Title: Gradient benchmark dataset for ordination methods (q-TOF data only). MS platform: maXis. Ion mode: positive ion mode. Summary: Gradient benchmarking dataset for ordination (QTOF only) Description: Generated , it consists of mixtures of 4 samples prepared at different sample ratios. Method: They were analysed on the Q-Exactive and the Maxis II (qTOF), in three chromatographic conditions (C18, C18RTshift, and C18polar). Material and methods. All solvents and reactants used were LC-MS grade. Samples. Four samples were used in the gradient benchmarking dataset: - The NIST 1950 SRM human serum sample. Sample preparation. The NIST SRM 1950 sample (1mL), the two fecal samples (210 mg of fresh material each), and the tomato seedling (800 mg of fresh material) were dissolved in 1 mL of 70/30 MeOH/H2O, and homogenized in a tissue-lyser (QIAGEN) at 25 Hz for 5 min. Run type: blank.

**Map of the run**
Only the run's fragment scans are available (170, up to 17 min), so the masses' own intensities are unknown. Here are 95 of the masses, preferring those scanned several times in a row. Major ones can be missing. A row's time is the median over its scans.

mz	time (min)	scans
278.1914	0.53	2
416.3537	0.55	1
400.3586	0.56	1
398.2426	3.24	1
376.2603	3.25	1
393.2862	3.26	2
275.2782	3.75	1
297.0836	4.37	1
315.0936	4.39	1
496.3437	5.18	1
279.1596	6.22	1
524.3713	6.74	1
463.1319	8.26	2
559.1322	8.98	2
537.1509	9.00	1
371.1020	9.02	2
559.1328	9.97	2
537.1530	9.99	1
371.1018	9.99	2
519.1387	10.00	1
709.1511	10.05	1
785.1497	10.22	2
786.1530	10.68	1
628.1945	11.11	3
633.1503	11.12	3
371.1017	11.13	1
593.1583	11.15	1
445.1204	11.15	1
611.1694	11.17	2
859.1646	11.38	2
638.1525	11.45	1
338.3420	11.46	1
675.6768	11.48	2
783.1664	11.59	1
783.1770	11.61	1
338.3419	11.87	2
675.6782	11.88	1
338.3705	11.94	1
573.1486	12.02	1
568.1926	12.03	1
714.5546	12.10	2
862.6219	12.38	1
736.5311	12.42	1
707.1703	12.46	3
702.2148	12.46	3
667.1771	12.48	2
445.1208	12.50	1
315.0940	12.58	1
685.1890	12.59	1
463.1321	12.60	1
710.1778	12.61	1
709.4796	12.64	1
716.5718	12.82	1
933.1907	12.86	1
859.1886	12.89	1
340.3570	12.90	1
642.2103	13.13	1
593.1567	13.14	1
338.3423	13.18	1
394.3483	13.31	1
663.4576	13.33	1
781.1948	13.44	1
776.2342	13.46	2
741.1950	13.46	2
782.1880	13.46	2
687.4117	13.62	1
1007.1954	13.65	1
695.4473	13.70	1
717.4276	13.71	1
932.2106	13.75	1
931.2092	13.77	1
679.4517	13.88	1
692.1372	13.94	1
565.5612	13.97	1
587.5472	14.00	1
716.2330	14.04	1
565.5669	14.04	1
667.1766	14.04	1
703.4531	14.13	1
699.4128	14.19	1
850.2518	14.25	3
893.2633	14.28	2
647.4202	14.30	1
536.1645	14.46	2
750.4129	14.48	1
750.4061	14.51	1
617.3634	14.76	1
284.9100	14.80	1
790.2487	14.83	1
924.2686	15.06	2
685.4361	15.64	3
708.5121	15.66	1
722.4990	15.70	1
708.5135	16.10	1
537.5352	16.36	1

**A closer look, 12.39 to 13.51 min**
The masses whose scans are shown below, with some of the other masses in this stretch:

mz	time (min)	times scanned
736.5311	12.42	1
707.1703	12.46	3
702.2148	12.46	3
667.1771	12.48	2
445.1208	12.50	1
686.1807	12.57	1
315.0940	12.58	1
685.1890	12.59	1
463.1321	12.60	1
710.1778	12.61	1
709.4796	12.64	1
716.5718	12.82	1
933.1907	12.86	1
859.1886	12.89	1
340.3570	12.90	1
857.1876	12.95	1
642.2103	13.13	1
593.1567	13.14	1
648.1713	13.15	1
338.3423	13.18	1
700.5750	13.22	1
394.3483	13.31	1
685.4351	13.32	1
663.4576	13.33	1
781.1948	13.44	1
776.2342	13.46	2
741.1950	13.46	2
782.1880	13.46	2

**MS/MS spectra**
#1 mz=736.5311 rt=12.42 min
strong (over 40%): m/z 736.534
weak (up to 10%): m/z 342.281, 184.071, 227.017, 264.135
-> Tentatively the lipid PC O-34:6 (C42H74NO7P, [M+H]+). A better scan would help confirm this.
Peak formulas, by exact mass:
184.071 C5H15NO4P+
342.281 C23H36NO+
736.534 C42H75NO7P+ (precursor)

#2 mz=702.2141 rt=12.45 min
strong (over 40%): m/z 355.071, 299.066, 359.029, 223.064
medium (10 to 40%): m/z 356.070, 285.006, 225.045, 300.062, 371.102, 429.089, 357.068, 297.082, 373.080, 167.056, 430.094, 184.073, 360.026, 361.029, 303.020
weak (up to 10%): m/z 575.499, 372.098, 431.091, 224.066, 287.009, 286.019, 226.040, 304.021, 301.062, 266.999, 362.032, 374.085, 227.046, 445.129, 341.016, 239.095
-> Reads as siloxane background ion.

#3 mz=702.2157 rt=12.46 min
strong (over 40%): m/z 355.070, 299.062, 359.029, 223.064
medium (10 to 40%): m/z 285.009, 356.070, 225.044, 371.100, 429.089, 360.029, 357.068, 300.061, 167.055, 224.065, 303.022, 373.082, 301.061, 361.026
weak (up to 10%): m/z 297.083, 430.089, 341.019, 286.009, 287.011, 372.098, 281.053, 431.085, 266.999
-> Reads as siloxane background ion.

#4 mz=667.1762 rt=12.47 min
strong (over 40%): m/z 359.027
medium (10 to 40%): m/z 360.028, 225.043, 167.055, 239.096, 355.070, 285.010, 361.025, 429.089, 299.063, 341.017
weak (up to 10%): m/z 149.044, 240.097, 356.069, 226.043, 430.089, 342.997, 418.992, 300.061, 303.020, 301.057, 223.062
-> Reads as siloxane background ion.

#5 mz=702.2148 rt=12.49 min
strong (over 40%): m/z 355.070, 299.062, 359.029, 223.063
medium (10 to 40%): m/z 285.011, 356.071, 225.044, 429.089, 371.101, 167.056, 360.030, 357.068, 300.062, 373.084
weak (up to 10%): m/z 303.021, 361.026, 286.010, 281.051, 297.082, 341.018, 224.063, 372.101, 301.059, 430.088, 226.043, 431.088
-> Reads as siloxane background ion.

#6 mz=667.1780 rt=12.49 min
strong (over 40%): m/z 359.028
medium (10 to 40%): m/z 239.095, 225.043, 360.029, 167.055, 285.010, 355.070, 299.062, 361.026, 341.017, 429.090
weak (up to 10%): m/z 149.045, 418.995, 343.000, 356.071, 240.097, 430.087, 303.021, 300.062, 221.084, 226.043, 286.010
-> Reads as siloxane background ion.

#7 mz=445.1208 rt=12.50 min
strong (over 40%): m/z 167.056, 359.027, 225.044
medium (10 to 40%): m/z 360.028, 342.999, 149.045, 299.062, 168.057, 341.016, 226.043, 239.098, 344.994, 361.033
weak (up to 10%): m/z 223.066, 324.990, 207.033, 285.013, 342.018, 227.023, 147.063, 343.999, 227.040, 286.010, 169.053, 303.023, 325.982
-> Reads as siloxane background ion.

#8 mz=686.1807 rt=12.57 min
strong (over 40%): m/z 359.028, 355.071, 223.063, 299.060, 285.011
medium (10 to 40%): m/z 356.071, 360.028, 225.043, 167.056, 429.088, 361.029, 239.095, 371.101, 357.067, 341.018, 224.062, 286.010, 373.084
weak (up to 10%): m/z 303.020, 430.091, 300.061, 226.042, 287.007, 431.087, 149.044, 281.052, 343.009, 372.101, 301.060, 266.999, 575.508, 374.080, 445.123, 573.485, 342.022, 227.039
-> Reads as siloxane background ion.

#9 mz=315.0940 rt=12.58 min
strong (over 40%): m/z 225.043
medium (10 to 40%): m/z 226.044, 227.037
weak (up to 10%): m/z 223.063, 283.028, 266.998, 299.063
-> Reads as siloxane background ion.

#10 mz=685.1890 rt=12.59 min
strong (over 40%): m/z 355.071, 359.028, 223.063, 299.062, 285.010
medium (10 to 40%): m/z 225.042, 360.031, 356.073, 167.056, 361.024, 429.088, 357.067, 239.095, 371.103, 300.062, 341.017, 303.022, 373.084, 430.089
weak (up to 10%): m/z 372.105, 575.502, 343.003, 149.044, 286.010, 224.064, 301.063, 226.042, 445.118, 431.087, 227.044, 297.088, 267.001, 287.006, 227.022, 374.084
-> Reads as siloxane background ion.

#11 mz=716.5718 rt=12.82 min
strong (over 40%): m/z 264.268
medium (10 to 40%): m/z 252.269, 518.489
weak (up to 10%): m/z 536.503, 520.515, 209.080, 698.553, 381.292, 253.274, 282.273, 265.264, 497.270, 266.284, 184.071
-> Tentatively the lipid HexCer 34:1;O3 (C40H77NO9, [M+H]+). A better scan would help confirm this.
Peak formulas, by exact mass:
209.080 C11H13O4+
252.269 C17H34N+
264.268 C18H34N+
266.284 C18H36N+
518.489 C34H64NO2+
536.503 C34H66NO3+
698.553 C40H76NO8+ (H2O lost)

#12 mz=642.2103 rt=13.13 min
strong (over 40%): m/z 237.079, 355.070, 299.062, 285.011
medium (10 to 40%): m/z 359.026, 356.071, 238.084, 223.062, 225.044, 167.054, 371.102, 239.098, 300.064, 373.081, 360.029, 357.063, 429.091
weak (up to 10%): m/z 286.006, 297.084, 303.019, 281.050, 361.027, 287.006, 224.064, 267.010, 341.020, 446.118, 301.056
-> Reads as siloxane background ion.

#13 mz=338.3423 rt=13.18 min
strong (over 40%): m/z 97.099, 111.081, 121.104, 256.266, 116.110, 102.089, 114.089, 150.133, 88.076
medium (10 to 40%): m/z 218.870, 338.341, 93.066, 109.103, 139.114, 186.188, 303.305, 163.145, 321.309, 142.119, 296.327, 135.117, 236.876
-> Tentative composition C22H44NO+. Much of the strong signal is not assigned to this ion.

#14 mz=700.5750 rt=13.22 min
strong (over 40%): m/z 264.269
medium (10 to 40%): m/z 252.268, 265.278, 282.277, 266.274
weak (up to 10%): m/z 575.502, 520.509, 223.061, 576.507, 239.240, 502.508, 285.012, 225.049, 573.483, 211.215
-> C40H78NO8+; most likely C40H77NO8 as [M+H]+. No structure assigned.
Peak formulas, by exact mass:
223.061 C11H11O5+
252.268 C17H34N+
264.269 C18H34N+
282.277 C18H36NO+
520.509 C34H66NO2+
573.483 C37H65O4+
575.502 C37H67O4+

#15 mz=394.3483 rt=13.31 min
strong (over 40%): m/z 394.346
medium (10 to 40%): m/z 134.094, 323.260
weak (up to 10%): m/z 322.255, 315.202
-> Composition C28H44N+; not identified further. Class: Benzene and substituted derivatives.
Peak formulas, by exact mass:
322.255 C23H32N+ (C5H12 lost)
394.346 C28H44N+ (precursor)

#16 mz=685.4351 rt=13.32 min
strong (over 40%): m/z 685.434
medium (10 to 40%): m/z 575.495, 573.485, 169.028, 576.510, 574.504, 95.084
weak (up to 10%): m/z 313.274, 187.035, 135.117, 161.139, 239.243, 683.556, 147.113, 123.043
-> Composition C42H63NaO4P+; not identified further. Another ion of the same compound would help confirm this.

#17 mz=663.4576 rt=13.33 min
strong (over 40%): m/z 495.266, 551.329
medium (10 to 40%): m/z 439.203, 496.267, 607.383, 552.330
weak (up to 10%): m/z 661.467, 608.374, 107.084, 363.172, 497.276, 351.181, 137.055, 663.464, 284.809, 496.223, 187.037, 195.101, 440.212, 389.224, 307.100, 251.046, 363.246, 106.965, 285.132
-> Likely Tris(2,4-di-tert-butylphenyl)phosphate, CC(C)(C)c1ccc(OP(=O)(Oc2ccc(C(C)(C)C)cc2C(C)(C)C)Oc2ccc(C(C)(C)C)cc2C(C)(C)C)c(C(C)(C)C)c1 (C42H63O4P, [M+H]+). Class: Organic phosphoric acids and derivatives.
Peak formulas, by exact mass:
107.084 C8H11+
389.224 C23H34O3P+
439.203 C26H32O4P+
495.266 C30H40O4P+
497.276 C30H42O4P+
551.329 C34H48O4P+
607.383 C38H56O4P+ (C4H8 lost)
Chance of each structure for C42H63O4P [M+H]+:
Tris(2,4-di-tert-butylphenyl)phosphate, CC(C)(C)c1ccc(OP(=O)(Oc2ccc(C(C)(C)C)cc2C(C)(C)C)Oc2ccc(C(C)(C)C)cc2C(C)(C)C)c(C(C)(C)C)c1, p=0.80
not listed, p=0.20

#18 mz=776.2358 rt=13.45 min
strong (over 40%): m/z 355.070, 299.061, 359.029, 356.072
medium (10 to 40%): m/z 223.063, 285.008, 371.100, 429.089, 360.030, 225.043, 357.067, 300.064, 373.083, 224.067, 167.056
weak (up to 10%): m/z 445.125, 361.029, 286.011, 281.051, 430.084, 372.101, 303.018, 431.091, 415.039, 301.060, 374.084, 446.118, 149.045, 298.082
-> Reads as siloxane background ion.

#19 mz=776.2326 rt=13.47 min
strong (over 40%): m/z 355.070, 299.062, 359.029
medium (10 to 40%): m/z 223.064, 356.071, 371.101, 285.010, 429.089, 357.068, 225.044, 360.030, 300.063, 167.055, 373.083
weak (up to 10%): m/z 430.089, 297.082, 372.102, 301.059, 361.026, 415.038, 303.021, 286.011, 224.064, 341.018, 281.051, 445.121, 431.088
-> Reads as siloxane background ion.

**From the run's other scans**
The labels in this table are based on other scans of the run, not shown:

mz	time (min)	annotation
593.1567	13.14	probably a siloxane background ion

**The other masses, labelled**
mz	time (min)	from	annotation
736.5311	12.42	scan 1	tentatively PC O-34:6, C42H74NO7P [M+H]+
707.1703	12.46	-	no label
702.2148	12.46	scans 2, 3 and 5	probably a siloxane background ion
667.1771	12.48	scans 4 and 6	probably a siloxane background ion
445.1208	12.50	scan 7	probably a siloxane background ion
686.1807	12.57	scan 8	probably a siloxane background ion
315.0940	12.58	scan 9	probably a siloxane background ion
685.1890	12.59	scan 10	probably a siloxane background ion
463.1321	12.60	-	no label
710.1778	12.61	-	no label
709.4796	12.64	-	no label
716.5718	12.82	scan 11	tentatively HexCer 34:1;O3, C40H77NO9 [M+H]+
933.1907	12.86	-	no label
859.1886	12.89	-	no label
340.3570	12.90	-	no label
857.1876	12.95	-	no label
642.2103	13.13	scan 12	probably a siloxane background ion
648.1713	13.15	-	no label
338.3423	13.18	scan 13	tentatively C22H44NO+ (the spectrum may be mixed)
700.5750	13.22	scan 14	probably C40H77NO8 [M+H]+
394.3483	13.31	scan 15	C28H44N+
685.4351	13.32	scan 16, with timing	probably [M+Na]+ of the molecule that gives 663.4576 (likely Tris(2,4-di-tert-butylphenyl)phosphate), usually a lab contaminant
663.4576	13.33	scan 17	likely Tris(2,4-di-tert-butylphenyl)phosphate, C42H63O4P [M+H]+, usually a lab contaminant
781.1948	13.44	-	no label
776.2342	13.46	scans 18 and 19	probably a siloxane background ion
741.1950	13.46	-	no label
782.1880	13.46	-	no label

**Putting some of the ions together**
- At 13.33 min, 2 masses probably come from one molecule, likely Tris(2,4-di-tert-butylphenyl)phosphate (C42H63O4P), usually a lab contaminant: 663.4576 [M+H]+ and 685.4351 [M+Na]+.